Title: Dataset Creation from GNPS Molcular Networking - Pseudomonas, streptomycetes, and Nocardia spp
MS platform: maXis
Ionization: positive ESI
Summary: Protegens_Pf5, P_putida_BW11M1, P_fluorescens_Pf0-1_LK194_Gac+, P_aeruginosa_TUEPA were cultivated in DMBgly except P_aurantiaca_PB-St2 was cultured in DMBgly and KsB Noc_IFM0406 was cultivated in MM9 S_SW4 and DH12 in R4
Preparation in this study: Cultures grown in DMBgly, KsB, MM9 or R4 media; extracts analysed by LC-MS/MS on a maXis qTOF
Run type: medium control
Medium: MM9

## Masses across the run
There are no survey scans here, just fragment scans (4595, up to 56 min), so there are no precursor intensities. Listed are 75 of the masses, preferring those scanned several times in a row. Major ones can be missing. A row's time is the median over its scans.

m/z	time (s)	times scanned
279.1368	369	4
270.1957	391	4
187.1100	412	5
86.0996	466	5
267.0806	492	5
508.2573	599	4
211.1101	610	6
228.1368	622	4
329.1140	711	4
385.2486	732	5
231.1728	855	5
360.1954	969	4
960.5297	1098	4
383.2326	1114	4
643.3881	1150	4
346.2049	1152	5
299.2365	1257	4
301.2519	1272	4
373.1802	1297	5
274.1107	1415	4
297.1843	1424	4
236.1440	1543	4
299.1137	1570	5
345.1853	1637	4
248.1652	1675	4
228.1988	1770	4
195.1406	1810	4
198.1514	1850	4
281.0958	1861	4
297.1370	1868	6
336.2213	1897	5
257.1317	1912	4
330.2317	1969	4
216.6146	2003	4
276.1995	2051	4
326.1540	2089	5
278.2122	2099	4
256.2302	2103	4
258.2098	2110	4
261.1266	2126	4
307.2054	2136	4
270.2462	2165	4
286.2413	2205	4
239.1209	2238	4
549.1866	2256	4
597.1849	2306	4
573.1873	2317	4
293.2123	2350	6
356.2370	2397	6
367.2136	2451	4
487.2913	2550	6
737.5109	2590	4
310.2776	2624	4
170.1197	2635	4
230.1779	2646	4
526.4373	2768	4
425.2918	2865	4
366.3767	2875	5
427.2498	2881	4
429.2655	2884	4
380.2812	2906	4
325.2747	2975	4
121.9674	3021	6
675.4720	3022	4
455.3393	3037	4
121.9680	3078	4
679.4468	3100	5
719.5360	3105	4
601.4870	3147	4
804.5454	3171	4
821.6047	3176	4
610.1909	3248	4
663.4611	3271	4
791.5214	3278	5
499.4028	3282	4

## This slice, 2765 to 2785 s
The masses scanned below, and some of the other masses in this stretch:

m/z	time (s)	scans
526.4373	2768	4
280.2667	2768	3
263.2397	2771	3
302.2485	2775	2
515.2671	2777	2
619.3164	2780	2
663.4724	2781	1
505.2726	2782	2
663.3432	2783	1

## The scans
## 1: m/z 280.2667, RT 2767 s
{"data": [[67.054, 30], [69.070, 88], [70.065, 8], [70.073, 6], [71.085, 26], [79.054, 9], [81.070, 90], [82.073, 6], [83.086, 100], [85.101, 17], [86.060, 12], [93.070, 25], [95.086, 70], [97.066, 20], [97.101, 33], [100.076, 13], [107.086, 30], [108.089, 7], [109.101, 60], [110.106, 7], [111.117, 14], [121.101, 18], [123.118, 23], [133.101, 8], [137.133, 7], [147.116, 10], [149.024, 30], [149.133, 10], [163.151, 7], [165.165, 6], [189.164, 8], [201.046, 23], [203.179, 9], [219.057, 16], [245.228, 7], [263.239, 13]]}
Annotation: The ion is C18H34NO+. Likely class: Fatty Acyls.
Peak formulas, by exact mass: 203.179: C15H23+ | 149.133: C11H17+ (C7H17NO lost) | 147.116: C11H15+ | 137.133: C10H17+ (C8H17NO lost) | 133.101: C10H13+ | 121.101: C9H13+ (C9H21NO lost) | 111.117: C8H15+ (C10H19NO lost) | 109.101: C8H13+ (C10H21NO lost) | 107.086: C8H11+ (C10H23NO lost) | 100.076: C5H10NO+ (C13H24 lost) | 97.101: C7H13+ (C11H21NO lost) | 97.066: C6H9O+ (C12H25N lost) | 95.086: C7H11+ (C11H23NO lost) | 93.070: C7H9+ (C11H25NO lost) | 86.060: C4H8NO+ (C14H26 lost) | 85.101: C6H13+ (C12H21NO lost) | 83.086: C6H11+ (C12H23NO lost) | 81.070: C6H9+ (C12H25NO lost) | 79.054: C6H7+ | 71.085: C5H11+ | 70.065: C4H8N+ | 69.070: C5H9+ | 67.054: C5H7+

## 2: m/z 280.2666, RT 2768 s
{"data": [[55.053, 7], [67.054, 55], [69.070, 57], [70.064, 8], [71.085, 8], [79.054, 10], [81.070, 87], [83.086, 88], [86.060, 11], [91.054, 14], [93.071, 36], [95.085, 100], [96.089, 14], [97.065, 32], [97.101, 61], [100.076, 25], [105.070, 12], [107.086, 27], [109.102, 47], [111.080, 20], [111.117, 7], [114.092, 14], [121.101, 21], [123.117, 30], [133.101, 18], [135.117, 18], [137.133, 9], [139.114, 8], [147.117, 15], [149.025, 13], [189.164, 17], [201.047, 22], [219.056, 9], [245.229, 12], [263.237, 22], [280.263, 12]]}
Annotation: The ion is C18H34NO+. Likely class: Fatty Acyls.
Peak formulas, by exact mass: 280.263: precursor | 263.237: C18H31O+ (NH3 lost) | 147.117: C11H15+ | 137.133: C10H17+ (C8H17NO lost) | 135.117: C10H15+ (C8H19NO lost) | 133.101: C10H13+ | 123.117: C9H15+ (C9H19NO lost) | 121.101: C9H13+ (C9H21NO lost) | 114.092: C6H12NO+ (C12H22 lost) | 111.117: C8H15+ (C10H19NO lost) | 111.080: C7H11O+ (C11H23N lost) | 109.102: C8H13+ (C10H21NO lost) | 107.086: C8H11+ (C10H23NO lost) | 105.070: C8H9+ | 100.076: C5H10NO+ (C13H24 lost) | 97.101: C7H13+ (C11H21NO lost) | 97.065: C6H9O+ (C12H25N lost) | 95.085: C7H11+ (C11H23NO lost) | 93.071: C7H9+ (C11H25NO lost) | 91.054: C7H7+ | 86.060: C4H8NO+ (C14H26 lost) | 83.086: C6H11+ (C12H23NO lost) | 81.070: C6H9+ (C12H25NO lost) | 79.054: C6H7+ | 71.085: C5H11+ | 70.064: C4H8N+ | 69.070: C5H9+ | 67.054: C5H7+ | 55.053: C4H7+

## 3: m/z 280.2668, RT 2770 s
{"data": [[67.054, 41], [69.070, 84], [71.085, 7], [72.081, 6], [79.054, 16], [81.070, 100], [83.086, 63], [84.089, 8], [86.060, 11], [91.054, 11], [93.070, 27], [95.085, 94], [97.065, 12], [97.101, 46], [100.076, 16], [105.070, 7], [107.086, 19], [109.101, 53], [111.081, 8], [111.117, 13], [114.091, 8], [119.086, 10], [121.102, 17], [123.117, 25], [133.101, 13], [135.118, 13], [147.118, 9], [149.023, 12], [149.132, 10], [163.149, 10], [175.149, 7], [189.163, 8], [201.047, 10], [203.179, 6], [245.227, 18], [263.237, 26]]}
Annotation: The ion is C18H34NO+. Likely class: Fatty Acyls.
Peak formulas, by exact mass: 263.237: C18H31O+ (NH3 lost) | 245.227: C18H29+ (H2O + NH3 lost) | 163.149: C12H19+ (C6H15NO lost) | 149.132: C11H17+ (C7H17NO lost) | 147.118: C11H15+ | 135.118: C10H15+ (C8H19NO lost) | 133.101: C10H13+ | 123.117: C9H15+ (C9H19NO lost) | 119.086: C9H11+ | 114.091: C6H12NO+ (C12H22 lost) | 111.117: C8H15+ (C10H19NO lost) | 111.081: C7H11O+ (C11H23N lost) | 109.101: C8H13+ (C10H21NO lost) | 107.086: C8H11+ (C10H23NO lost) | 105.070: C8H9+ | 100.076: C5H10NO+ (C13H24 lost) | 97.101: C7H13+ (C11H21NO lost) | 97.065: C6H9O+ (C12H25N lost) | 95.085: C7H11+ (C11H23NO lost) | 93.070: C7H9+ (C11H25NO lost) | 91.054: C7H7+ | 86.060: C4H8NO+ (C14H26 lost) | 83.086: C6H11+ (C12H23NO lost) | 81.070: C6H9+ (C12H25NO lost) | 79.054: C6H7+ | 72.081: C4H10N+ | 71.085: C5H11+ | 69.070: C5H9+ | 67.054: C5H7+

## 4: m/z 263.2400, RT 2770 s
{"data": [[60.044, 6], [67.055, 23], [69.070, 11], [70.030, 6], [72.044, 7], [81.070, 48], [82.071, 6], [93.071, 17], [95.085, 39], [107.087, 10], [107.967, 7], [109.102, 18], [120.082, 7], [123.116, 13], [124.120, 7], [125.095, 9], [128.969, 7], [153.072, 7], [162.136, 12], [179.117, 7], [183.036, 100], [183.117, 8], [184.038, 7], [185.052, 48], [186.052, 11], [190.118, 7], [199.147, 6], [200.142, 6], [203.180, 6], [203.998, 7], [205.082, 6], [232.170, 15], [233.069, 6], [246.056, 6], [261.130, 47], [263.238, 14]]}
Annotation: The ion is C18H31O+. This scan alone may not settle the call.

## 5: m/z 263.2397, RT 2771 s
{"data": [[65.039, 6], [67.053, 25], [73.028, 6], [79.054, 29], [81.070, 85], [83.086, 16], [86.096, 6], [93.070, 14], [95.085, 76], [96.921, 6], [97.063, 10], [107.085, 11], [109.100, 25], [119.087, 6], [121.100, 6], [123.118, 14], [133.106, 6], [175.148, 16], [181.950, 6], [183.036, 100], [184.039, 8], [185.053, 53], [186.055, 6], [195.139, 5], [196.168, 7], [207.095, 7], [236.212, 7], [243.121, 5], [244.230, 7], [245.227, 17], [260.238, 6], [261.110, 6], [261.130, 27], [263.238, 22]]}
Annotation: The ion is C18H31O+.
Peak formulas, by exact mass: 263.238: precursor | 245.227: C18H29+ (H2O lost) | 175.148: C13H19+ (C5H12O lost) | 107.085: C8H11+ (C10H20O lost) | 95.085: C7H11+ (C11H20O lost) | 93.070: C7H9+ (C11H22O lost) | 83.086: C6H11+ (C12H20O lost) | 81.070: C6H9+ (C12H22O lost) | 79.054: C6H7+ (C12H24O lost) | 67.053: C5H7+ (C13H24O lost) | 65.039: C5H5+ (C13H26O lost)

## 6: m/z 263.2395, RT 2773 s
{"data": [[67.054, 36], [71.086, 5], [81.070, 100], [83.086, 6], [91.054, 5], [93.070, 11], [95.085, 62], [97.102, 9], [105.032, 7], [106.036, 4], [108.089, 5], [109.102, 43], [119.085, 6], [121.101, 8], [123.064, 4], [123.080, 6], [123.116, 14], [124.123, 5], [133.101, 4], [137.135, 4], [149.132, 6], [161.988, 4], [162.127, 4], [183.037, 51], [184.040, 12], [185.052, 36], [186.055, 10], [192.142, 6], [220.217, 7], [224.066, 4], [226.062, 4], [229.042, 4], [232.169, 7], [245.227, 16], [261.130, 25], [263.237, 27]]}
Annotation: The ion is C18H31O+.
Peak formulas, by exact mass: 263.237: precursor | 245.227: C18H29+ (H2O lost) | 133.101: C10H13+ (C8H18O lost) | 123.080: C8H11O+ (C10H20 lost) | 121.101: C9H13+ (C9H18O lost) | 119.085: C9H11+ (C9H20O lost) | 109.102: C8H13+ (C10H18O lost) | 97.102: C7H13+ (C11H18O lost) | 95.085: C7H11+ (C11H20O lost) | 93.070: C7H9+ (C11H22O lost) | 91.054: C7H7+ (C11H24O lost) | 83.086: C6H11+ (C12H20O lost) | 81.070: C6H9+ (C12H22O lost) | 71.086: C5H11+ (C13H20O lost) | 67.054: C5H7+ (C13H24O lost)

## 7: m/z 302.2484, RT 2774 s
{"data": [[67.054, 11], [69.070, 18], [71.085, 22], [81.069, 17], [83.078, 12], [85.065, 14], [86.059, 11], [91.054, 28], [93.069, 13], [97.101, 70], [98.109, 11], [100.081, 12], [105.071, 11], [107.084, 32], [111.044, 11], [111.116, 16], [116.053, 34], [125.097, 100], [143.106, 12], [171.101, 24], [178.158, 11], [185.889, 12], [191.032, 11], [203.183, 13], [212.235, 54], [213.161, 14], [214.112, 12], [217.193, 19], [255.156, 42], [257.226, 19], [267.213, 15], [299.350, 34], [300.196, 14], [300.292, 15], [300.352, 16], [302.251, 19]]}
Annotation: A weak lead: FA 18:2 amide, C18H33NO, [M+Na]+.

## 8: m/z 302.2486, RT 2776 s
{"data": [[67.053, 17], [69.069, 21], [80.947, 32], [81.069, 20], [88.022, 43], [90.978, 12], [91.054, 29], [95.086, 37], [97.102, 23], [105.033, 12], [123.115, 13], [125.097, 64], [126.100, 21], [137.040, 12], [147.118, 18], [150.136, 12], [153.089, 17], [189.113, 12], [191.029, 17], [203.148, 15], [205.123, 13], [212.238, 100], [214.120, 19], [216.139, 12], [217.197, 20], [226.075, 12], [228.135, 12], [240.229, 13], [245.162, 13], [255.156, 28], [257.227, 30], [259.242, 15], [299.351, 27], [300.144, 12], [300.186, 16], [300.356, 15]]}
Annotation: A weak lead: FA 18:2 amide, C18H33NO, [M+Na]+.

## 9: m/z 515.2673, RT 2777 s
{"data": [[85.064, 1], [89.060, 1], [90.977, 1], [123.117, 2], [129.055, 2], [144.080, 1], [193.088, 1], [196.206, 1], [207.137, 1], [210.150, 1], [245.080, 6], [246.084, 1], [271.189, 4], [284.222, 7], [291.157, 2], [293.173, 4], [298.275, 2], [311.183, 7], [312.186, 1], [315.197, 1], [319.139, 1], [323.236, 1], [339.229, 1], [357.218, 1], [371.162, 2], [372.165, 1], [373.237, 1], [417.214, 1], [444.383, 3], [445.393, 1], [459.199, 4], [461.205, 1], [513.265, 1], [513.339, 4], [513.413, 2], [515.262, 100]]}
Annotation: Tentative composition C27H40NaO8+. This scan alone may not settle the call.
Peak formulas, by exact mass: 515.262: precursor | 459.199: C23H32NaO8+ (C4H8 lost) | 339.229: C21H32NaO2+ (C6H8O6 lost) | 323.236: C21H32NaO+ (C6H8O7 lost) | 319.139: C14H23O8+ (C13H17Na lost) | 315.197: C20H27O3+ | 311.183: C15H28NaO5+ | 293.173: C15H26NaO4+ | 291.157: C15H24NaO4+ | 271.189: C13H28NaO4+ | 245.080: C12H14NaO4+ | 207.137: C13H19O2+ | 129.055: C6H9O3+ | 123.117: C9H15+ | 85.064: C5H9O+

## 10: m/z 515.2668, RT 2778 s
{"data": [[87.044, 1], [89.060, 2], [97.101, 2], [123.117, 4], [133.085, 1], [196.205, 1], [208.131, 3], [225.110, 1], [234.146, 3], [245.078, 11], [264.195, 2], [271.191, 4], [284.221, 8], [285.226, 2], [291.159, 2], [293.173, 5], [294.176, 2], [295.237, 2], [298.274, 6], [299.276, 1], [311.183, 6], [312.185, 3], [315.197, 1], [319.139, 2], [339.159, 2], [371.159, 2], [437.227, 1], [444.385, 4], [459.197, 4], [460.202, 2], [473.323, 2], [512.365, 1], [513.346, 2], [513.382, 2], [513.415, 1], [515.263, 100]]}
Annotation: Tentative composition C27H40NaO8+.

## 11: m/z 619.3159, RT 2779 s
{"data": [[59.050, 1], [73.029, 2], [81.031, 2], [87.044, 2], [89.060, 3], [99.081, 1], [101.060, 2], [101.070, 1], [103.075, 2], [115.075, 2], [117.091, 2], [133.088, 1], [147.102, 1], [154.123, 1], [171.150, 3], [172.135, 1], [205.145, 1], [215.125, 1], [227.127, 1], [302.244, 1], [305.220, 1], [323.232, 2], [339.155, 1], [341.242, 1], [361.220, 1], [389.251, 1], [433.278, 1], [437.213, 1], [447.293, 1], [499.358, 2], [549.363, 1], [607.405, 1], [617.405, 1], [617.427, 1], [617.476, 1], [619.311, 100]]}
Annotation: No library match. No formula scored well. By mass alone: 154.123 C9H16NO+, 147.102 C7H15O3+, 117.091 C6H13O2+, 103.075 C5H11O2+, 101.060 C5H9O2+, 99.081 C6H11O+, 89.060 C4H9O2+, 87.044 C4H7O2+, 73.029 C3H5O2+, 59.050 C3H7O+. Often a marker: 89.060 (polyethylene glycol unit); isomers are possible.

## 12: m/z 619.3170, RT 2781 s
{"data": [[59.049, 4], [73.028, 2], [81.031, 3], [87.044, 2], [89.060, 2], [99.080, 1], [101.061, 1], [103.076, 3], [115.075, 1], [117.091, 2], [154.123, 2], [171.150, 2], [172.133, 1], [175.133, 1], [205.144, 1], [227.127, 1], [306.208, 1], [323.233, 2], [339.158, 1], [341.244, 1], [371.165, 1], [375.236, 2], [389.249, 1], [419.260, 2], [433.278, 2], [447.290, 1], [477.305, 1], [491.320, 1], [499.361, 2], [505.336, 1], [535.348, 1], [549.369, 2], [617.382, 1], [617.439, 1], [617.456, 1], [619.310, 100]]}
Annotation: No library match. No formula scored well. By mass alone: 171.150 C9H19N2O+, 154.123 C9H16NO+, 117.091 C6H13O2+, 103.076 C5H11O2+, 99.080 C6H11O+, 89.060 C4H9O2+, 87.044 C4H7O2+, 73.028 C3H5O2+, 59.049 C3H7O+. Often a marker: 89.060 (polyethylene glycol unit); isomers are possible.

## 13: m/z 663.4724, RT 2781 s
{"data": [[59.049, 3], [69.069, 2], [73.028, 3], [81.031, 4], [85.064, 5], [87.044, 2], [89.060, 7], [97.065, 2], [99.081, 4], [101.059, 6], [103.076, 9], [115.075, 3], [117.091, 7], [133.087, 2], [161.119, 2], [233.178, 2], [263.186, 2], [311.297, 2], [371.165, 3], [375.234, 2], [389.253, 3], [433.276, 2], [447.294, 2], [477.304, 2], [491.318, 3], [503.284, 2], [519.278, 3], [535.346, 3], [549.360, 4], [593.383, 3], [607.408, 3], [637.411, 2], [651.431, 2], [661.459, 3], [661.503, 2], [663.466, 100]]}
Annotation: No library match. Candidate ion formulas, none certain: C33H68NaO11+ 0.35. By mass alone: 117.091 C6H13O2+, 103.076 C5H11O2+, 101.059 C5H9O2+, 99.081 C6H11O+, 97.065 C6H9O+, 89.060 C4H9O2+, 87.044 C4H7O2+, 73.028 C3H5O2+, 59.049 C3H7O+. Often a marker: 89.060 (polyethylene glycol unit); isomers are possible.

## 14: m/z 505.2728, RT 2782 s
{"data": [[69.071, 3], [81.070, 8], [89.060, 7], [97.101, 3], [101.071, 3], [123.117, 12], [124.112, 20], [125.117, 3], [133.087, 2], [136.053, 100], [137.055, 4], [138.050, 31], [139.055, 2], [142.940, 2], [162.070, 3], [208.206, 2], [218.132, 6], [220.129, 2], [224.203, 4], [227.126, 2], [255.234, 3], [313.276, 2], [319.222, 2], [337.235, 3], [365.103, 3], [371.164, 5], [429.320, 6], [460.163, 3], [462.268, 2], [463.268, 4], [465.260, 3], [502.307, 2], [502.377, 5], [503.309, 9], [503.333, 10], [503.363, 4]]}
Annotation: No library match. No formula scored well. By mass alone: 124.112 C8H14N+, 123.117 C9H15+, 89.060 C4H9O2+, 81.070 C6H9+.

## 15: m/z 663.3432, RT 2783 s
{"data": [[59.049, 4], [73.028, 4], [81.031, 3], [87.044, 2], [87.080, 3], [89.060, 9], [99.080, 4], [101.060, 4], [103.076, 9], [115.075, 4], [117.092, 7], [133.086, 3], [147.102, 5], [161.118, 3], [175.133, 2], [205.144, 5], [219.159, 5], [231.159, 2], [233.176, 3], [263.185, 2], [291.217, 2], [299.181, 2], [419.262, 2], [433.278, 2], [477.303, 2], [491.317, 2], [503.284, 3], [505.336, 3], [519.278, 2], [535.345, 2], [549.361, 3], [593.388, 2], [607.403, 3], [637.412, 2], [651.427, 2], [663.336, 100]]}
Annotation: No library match. No formula scored well. By mass alone: 161.118 C8H17O3+, 147.102 C7H15O3+, 117.092 C6H13O2+, 115.075 C6H11O2+, 103.076 C5H11O2+, 101.060 C5H9O2+, 99.080 C6H11O+, 89.060 C4H9O2+, 87.080 C5H11O+, 87.044 C4H7O2+, 59.049 C3H7O+. Often a marker: 89.060 (polyethylene glycol unit); isomers are possible.

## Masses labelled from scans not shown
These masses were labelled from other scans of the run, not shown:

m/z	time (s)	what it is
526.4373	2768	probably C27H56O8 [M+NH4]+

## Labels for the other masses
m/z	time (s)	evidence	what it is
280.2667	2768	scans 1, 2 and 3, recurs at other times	C18H34NO+ (perhaps background, or a peak's tail)
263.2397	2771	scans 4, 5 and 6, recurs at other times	probably C18H31O+ (perhaps background, or a peak's tail)
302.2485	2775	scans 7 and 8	tentatively FA 18:2 amide, C18H33NO [M+Na]+
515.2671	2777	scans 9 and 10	tentatively C27H40NaO8+
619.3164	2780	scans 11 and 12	unassigned
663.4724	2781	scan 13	unassigned
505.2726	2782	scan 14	unassigned
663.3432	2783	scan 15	unassigned